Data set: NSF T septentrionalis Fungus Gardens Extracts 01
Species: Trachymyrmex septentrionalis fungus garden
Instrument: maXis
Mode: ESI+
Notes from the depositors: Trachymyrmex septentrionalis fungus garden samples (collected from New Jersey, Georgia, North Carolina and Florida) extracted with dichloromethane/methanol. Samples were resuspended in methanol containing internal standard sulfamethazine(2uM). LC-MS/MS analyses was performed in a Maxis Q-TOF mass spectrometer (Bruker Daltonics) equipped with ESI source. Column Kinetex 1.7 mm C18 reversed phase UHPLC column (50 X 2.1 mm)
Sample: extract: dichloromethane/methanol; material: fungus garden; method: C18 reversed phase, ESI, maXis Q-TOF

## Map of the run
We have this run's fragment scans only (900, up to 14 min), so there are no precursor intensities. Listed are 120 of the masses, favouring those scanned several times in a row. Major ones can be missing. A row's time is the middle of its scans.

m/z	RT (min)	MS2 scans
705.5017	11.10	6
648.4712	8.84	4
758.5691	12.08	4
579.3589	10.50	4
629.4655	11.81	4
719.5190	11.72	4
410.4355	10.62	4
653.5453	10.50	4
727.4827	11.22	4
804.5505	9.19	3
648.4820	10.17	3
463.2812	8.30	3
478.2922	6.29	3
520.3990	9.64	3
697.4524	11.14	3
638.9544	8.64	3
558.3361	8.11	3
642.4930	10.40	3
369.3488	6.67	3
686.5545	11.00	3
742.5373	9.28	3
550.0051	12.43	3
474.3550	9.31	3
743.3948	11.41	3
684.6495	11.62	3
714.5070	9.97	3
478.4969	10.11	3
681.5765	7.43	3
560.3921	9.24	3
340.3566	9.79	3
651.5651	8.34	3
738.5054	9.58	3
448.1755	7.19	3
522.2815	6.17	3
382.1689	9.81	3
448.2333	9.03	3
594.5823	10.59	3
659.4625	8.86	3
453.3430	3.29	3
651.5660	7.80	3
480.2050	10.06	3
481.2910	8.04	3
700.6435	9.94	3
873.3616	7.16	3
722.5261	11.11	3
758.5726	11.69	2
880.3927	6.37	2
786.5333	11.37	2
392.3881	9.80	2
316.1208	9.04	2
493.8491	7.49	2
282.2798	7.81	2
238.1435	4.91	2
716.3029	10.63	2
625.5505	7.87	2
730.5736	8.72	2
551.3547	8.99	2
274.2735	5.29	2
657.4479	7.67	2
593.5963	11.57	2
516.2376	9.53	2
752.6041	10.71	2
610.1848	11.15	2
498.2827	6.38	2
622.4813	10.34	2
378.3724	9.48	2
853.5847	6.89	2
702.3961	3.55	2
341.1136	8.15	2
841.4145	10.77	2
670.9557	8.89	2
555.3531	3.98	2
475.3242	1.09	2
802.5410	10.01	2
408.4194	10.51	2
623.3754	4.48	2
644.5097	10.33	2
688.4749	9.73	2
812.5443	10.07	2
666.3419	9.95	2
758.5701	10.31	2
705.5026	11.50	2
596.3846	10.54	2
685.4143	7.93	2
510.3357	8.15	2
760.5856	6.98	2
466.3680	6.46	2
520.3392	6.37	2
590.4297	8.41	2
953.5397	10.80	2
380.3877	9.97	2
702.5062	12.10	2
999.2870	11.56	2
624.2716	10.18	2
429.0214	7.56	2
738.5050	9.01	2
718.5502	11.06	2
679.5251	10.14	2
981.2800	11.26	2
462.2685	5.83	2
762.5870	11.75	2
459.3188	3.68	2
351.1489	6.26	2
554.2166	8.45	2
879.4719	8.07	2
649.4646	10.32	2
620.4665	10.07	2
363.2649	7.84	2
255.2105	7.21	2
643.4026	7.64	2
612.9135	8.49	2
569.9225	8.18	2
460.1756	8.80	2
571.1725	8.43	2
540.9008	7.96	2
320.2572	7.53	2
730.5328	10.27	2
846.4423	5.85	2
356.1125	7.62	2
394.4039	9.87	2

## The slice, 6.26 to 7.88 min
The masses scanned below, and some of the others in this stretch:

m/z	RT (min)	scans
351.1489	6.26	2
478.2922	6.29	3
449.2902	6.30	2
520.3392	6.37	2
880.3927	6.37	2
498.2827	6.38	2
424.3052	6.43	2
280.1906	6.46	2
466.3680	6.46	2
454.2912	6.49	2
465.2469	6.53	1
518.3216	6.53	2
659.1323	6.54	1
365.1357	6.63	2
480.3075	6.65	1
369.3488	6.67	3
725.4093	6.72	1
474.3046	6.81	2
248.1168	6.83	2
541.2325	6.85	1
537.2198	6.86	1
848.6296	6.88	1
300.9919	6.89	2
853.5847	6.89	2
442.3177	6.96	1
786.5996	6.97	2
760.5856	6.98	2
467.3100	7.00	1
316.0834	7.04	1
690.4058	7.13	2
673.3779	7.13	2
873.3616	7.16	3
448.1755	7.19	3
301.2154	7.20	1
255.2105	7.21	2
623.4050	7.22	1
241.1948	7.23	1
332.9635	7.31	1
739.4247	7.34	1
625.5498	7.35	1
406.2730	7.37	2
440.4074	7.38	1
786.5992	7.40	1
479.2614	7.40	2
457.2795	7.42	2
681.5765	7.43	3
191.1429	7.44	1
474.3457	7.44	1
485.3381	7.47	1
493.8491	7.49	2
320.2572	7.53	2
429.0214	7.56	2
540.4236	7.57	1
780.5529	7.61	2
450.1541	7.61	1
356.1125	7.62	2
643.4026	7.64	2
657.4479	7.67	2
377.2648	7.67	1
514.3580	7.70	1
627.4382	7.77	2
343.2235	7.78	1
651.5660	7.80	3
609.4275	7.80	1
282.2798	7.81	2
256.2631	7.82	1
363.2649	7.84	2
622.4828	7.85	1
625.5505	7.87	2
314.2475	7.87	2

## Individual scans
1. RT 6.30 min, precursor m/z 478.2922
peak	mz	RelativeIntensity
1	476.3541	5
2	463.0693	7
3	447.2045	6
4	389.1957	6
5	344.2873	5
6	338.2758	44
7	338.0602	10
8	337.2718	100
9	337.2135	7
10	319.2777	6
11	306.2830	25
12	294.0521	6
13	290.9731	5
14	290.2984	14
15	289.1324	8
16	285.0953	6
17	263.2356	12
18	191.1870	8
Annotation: Level 3: LPE 18:2 | C23H44NO7P | [M+H]+.
Peak formulas, by exact mass: 263.2356: C18H31O+; 337.2135: C16H34O5P+; 337.2718: C21H37O3+

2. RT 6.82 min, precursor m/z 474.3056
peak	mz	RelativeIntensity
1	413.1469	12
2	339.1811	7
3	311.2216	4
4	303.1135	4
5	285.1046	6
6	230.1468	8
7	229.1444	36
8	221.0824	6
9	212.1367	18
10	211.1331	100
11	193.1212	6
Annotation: Likely formula C24H40O8 ([M+NH4]+, ion C24H44NO8+). Confidence 0.96.
Peak formulas, by exact mass: 193.1212: C12H17O2+; 211.1331: C12H19O3+; 311.2216: C18H31O4+

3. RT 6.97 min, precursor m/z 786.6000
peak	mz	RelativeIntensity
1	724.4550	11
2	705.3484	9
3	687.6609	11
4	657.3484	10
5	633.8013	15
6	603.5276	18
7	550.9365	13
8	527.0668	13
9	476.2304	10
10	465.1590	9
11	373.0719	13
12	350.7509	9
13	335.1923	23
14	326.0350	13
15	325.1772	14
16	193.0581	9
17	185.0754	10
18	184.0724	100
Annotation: Level 3: PC 36:2 | C44H84NO8P | [M+H]+.
Peak formulas, by exact mass: 184.0724: C5H15NO4P+; 325.1772: C14H30O6P+

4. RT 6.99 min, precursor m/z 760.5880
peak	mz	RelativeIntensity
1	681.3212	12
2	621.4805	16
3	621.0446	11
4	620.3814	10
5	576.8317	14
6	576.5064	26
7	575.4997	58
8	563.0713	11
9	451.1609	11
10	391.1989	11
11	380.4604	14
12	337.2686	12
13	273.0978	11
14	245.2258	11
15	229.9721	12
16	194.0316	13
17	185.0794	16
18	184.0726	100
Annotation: Lipid: PC 34:1 (C42H82NO8P, [M+H]+).
Peak formulas, by exact mass: 184.0726: C5H15NO4P+; 245.2258: C18H29+

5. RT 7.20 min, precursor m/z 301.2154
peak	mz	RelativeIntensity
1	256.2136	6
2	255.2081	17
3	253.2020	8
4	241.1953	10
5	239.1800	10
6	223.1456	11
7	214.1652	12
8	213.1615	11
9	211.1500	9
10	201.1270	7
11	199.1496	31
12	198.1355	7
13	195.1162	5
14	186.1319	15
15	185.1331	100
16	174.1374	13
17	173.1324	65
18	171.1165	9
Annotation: Composition C20H29O2+; not identified further. A better scan would help confirm this. Confidence 0.97.
Peak formulas, by exact mass: 171.1165: C13H15+; 173.1324: C13H17+; 185.1331: C14H17+; 201.1270: C14H17O+; 239.1800: C18H23+; 241.1953: C18H25+
Chance of each structure for C20H28O2 [M+H]+: dehydroabietic acid, CC(C)c1ccc2c(c1)CCC1C(C)(C(=O)O)CCCC21C (9%); CC(C)c1ccc2c(c1)CCC1C(C)(OC=O)CCCC21C (5%); C=C1CC2C1CC=C1C2CCC2C(C)(C(=O)O)CCCC12C (3%); something else (83%)

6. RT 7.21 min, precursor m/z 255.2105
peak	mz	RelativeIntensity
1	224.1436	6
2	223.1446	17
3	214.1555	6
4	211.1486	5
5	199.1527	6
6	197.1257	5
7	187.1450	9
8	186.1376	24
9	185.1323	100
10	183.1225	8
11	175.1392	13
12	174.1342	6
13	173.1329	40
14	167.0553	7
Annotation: Tentative composition C19H27+. May be an in-source fragment. Confidence 0.86.
Peak formulas, by exact mass: 173.1329: C13H17+; 185.1323: C14H17+; 211.1486: C16H19+

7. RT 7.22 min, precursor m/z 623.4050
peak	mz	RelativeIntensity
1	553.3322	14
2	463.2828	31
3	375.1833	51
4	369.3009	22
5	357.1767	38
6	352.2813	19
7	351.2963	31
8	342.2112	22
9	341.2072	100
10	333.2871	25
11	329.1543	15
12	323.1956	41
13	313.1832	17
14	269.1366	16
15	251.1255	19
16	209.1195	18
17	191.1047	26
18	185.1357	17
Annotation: Tentative composition C40H56NaO4+. A better scan would help confirm this.

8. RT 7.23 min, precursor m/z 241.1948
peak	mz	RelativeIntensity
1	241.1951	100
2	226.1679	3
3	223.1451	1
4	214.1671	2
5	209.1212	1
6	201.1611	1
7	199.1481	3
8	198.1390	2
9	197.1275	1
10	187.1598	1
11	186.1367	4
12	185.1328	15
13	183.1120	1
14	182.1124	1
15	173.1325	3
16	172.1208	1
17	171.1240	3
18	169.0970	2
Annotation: Tentative composition C18H25+. A better scan would help confirm this. Confidence 0.78.
Peak formulas, by exact mass: 173.1325: C13H17+; 185.1328: C14H17+; 199.1481: C15H19+; 241.1951: precursor

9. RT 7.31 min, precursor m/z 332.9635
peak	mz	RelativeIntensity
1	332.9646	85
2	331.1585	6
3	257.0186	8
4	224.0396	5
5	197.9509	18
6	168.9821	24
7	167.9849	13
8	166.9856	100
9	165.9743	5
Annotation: Likely inorganic or metal-containing ion. Confidence 0.80.

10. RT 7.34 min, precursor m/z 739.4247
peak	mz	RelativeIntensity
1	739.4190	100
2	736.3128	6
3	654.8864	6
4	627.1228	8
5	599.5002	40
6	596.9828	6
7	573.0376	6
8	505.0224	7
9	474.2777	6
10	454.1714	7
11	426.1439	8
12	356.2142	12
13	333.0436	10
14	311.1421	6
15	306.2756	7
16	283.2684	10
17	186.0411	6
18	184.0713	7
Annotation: Tentative composition C37H64NaO13+. Another ion of the same compound would help confirm this.

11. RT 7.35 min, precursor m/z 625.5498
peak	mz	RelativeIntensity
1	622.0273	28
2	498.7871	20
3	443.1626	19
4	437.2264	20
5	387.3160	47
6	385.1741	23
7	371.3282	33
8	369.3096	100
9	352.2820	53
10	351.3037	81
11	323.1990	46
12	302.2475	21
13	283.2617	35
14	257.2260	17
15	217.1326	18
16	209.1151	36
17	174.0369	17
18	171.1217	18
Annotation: Tentative composition C37H73N2O5+.

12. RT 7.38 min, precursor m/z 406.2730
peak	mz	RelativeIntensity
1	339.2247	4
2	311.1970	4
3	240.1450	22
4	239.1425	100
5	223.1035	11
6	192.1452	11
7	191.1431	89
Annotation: Tentative composition C27H36NO2+. A better scan would help confirm this. Confidence 0.71.
Peak formulas, by exact mass: 191.1431: C13H19O+; 239.1425: C17H19O+

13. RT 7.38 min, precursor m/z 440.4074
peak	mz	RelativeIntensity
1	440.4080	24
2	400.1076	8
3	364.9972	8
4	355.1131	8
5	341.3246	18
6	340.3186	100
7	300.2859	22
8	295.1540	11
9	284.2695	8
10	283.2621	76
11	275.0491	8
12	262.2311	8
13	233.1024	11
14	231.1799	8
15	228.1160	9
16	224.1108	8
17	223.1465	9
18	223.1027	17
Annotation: Tentative composition C27H54NO3+. A better scan would help confirm this.

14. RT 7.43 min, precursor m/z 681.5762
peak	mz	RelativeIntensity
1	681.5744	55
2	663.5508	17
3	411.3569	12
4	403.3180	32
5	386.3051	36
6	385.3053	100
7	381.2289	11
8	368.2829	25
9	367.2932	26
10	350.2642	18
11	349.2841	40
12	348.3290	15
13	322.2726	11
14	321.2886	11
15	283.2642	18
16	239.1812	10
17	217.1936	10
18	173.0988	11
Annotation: Tentative composition C40H77N2O6+. A better scan would help confirm this. Confidence 0.78.
Peak formulas, by exact mass: 283.2642: C18H35O2+; 321.2886: C20H37N2O+; 322.2726: C20H36NO2+; 349.2841: C21H37N2O2+; 368.2829: C24H36N2O+•; 385.3053: C21H41N2O4+; 403.3180: C21H43N2O5+; 411.3569: C24H47N2O3+; 681.5744: precursor
Chance of each structure for C40H76N2O6 [M+H]+: CCCCCCCCCCCCCC(CC(=O)NC(CCCN)C(=O)O)OC(=O)C(O)CCCCCCCCC1CC1CCCCCC (14%); CCCCCCCCCCCCCC(CC(=O)NC(CCCN)C(=O)O)OC(=O)CC(O)CCCCCCCC1CC1CCCCCC (3%); something else (83%)

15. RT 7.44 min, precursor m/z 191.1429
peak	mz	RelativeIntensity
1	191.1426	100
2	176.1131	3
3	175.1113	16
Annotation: Likely formula C13H18O ([M+H]+, ion C13H19O+). Confidence 0.75.
Peak formulas, by exact mass: 175.1113: C12H15O+; 191.1426: precursor

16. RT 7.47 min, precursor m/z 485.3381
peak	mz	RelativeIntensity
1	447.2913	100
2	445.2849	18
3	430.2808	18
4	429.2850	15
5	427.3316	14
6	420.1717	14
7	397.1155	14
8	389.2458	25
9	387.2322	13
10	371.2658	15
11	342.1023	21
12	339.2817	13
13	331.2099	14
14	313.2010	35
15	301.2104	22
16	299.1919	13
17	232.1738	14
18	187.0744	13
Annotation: Tentative composition C29H45N2O4+. A better scan would help confirm this. Some main peaks are unassigned, so the spectrum may be mixed.

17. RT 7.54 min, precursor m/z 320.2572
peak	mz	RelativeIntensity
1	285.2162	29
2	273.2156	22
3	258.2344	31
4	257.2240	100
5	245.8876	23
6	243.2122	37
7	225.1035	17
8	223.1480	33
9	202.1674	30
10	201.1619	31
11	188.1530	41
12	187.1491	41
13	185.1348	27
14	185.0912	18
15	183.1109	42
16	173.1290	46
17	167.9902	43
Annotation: Tentative composition C20H34NO2+. Some main peaks are unassigned, so the spectrum may be mixed.

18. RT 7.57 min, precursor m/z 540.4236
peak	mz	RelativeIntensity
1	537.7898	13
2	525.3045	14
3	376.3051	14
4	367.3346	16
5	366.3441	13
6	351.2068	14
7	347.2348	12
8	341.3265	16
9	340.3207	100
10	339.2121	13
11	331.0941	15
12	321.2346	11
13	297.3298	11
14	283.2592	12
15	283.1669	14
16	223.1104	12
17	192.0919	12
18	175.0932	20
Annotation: Tentative composition C31H58NO6+. A better scan would help confirm this.

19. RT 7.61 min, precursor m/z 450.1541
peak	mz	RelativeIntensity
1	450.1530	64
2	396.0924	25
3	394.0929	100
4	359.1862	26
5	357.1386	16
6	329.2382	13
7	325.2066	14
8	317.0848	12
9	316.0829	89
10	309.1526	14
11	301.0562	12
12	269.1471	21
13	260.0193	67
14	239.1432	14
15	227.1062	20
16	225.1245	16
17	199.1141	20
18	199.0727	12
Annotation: Tentative composition C26H28NO2S2+. A better scan would help confirm this. Confidence 0.69.
Peak formulas, by exact mass: 199.1141: C11H19OS+; 227.1062: C15H15O2+; 239.1432: C17H19O+; 260.0193: C13H10NOS2+; 301.0562: C19H11NOS+•; 316.0829: C17H18NOS2+; 359.1862: C24H25NO2+•; 394.0929: C22H20NO2S2+; 450.1530: precursor

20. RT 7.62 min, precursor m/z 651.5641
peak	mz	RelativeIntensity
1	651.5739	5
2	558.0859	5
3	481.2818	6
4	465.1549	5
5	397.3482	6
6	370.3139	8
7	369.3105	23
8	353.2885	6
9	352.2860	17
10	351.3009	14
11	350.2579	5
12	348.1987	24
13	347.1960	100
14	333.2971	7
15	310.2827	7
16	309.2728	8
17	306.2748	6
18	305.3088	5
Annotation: Tentative composition C39H75N2O5+. A better scan would help confirm this.

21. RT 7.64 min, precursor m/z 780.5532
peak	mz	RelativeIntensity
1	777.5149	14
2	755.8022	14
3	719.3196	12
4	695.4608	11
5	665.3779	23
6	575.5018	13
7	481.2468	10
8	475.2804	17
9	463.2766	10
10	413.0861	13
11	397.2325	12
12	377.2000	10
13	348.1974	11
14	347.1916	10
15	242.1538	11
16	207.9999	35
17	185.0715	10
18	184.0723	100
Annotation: PC 36:5, C44H78NO8P, [M+H]+; phosphatidylcholine by its class-specific fragments. Only the total of carbons and double bonds is known.
Peak formulas, by exact mass: 184.0723: C5H15NO4P+; 207.9999: C5H7NO6P+; 242.1538: C16H20NO+; 377.2000: C24H27NO3+•; 475.2804: C24H44O7P+; 575.5018: C37H67O4+; 695.4608: C39H68O8P+

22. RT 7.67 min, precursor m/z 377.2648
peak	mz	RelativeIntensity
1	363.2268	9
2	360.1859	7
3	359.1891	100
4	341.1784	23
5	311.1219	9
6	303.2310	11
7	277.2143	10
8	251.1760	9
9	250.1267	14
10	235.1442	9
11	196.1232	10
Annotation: Tentative composition C21H38NaO4+. Another ion of the same compound would help confirm this. Some main peaks are unassigned, so the spectrum may be mixed.

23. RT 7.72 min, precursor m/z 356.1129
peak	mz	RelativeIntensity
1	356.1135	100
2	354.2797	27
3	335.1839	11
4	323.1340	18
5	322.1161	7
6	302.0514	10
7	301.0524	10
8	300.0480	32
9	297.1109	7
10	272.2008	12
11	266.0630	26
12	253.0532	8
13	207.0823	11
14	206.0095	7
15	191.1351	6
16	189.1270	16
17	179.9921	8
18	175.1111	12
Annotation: Tentative composition C20H22NOS2+. A better scan would help confirm this.

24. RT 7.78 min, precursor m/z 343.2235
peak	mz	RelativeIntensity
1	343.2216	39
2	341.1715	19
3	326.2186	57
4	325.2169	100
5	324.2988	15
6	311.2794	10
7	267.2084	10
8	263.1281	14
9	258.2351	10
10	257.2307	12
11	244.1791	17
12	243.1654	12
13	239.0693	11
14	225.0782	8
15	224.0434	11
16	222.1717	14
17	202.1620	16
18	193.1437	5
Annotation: Tentative composition C20H32NaO3+.

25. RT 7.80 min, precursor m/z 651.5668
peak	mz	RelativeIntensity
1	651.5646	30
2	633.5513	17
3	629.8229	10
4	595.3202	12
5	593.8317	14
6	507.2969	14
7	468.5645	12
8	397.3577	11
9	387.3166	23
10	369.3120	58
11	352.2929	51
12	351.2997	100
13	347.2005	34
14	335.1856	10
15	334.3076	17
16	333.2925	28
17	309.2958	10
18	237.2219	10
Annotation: Tentative composition C39H75N2O5+.

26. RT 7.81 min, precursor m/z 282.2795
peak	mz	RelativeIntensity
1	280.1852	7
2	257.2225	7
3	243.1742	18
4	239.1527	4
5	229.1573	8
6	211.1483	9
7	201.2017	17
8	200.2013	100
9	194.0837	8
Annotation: Composition C18H36NO+; not identified further. A better scan would help confirm this. Confidence 0.91.
Peak formulas, by exact mass: 200.2013: C12H26NO+

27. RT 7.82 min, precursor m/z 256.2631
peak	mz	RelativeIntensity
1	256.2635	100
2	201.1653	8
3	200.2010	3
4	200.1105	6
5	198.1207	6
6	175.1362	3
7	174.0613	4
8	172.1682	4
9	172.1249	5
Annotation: Tentative composition C16H34NO+.

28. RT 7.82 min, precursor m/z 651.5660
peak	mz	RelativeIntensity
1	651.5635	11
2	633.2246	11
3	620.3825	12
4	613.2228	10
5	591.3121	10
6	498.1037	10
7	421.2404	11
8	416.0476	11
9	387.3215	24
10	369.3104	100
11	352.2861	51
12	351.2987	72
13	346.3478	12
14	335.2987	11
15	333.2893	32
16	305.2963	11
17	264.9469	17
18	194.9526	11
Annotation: Tentative composition C39H75N2O5+. A better scan would help confirm this. Confidence 0.81.
Peak formulas, by exact mass: 305.2963: C20H37N2+; 333.2893: C21H37N2O+; 346.3478: C24H44N+; 351.2987: C21H39N2O2+; 352.2861: C24H36N2+•; 369.3104: C21H41N2O3+; 387.3215: C21H43N2O4+; 651.5635: precursor
Chance of each structure for C39H74N2O5 [M+H]+: CCCCCCCCC=CCCCCCCCC(=O)OC(CCCCCCCC)CCCCCCC(=O)NC(CCCN)C(=O)O (11%); CCCCCCC(O)CC=CCCCCCCCC(=O)NCC(O)CNC(=O)CCCCCCCC=CCC(O)CCCCCC (3%); CCCCC=CC(CCCCCCC(=O)NC(CCCN)C(=O)O)OC(=O)CCCCCCCCCCCCCCCCCCC (3%); something else (83%)

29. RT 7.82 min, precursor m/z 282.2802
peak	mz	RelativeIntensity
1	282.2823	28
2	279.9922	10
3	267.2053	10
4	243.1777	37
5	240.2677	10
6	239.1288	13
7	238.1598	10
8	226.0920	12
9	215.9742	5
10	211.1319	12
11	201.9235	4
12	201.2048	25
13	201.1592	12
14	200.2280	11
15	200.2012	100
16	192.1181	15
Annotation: Tentative composition C18H36NO+. A better scan would help confirm this. Some main peaks are unassigned, so the spectrum may be mixed.

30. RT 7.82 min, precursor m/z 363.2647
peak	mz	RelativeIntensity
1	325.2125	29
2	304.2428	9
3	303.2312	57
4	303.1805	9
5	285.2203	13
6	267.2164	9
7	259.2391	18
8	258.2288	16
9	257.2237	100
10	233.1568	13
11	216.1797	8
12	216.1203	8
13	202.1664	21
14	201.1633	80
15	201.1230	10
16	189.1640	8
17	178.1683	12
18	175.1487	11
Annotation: Tentative composition C21H35N2O3+. A better scan would help confirm this.

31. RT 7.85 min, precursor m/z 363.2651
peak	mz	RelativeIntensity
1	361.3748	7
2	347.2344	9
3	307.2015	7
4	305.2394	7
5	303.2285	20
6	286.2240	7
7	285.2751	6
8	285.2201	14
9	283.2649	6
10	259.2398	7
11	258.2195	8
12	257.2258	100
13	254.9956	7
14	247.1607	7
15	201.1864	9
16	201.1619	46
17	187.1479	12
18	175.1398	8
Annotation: Tentative composition C21H35N2O3+. A better scan would help confirm this. Confidence 0.78.
Peak formulas, by exact mass: 187.1479: C14H19+; 257.2258: C19H29+; 285.2201: C20H29O+; 307.2015: C17H27N2O3+

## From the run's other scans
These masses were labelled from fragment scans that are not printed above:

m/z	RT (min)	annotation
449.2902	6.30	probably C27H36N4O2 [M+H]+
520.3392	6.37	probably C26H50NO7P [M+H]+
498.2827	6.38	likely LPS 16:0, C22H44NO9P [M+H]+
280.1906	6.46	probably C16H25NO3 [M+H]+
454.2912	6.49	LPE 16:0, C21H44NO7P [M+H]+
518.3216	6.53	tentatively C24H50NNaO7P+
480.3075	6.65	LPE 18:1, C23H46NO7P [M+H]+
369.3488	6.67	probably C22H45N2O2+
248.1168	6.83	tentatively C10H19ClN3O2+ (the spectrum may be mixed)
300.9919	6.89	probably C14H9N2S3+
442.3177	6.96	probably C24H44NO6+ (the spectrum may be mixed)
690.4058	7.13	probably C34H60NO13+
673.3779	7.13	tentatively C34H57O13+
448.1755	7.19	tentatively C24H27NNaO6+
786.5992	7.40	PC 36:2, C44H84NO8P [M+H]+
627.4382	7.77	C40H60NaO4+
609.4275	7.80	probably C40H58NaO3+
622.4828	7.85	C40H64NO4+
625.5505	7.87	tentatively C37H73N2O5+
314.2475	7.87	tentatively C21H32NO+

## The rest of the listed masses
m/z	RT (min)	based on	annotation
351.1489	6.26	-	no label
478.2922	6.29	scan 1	LPE 18:2, C23H44NO7P [M+H]+
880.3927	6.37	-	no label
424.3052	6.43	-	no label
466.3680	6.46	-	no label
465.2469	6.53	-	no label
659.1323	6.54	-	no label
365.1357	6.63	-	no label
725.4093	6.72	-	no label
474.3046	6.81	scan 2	probably C24H40O8 [M+NH4]+
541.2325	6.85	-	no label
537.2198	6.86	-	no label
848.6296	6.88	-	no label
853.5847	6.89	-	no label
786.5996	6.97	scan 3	PC 36:2, C44H84NO8P [M+H]+
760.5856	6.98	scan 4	PC 34:1, C42H82NO8P [M+H]+
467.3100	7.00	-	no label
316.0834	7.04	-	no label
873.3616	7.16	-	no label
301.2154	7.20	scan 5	probably C20H29O2+
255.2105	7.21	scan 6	tentatively C19H27+
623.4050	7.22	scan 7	tentatively C40H56NaO4+
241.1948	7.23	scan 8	tentatively C18H25+
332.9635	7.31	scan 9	probably an inorganic or metal-containing ion
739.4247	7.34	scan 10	tentatively C37H64NaO13+
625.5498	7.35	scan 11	tentatively C37H73N2O5+
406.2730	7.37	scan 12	tentatively C27H36NO2+
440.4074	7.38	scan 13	tentatively C27H54NO3+
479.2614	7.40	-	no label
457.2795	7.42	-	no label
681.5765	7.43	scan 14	tentatively C40H77N2O6+
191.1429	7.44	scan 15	probably C13H18O [M+H]+
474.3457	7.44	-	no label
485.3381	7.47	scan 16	tentatively C29H45N2O4+ (the spectrum may be mixed)
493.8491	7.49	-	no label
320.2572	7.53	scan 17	tentatively C20H34NO2+ (the spectrum may be mixed)
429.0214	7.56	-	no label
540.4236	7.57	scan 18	tentatively C31H58NO6+
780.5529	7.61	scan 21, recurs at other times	PC 36:5, C44H78NO8P [M+H]+ (perhaps background, or a peak's tail)
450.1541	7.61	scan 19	tentatively C26H28NO2S2+
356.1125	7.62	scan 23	tentatively C20H22NOS2+
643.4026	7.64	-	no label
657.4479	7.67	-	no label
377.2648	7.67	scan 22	tentatively C21H38NaO4+ (the spectrum may be mixed)
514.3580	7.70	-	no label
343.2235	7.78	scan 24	tentatively C20H32NaO3+
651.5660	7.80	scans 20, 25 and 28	tentatively C39H75N2O5+
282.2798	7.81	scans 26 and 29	probably C18H36NO+
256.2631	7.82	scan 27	tentatively C16H34NO+
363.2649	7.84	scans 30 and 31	tentatively C21H35N2O3+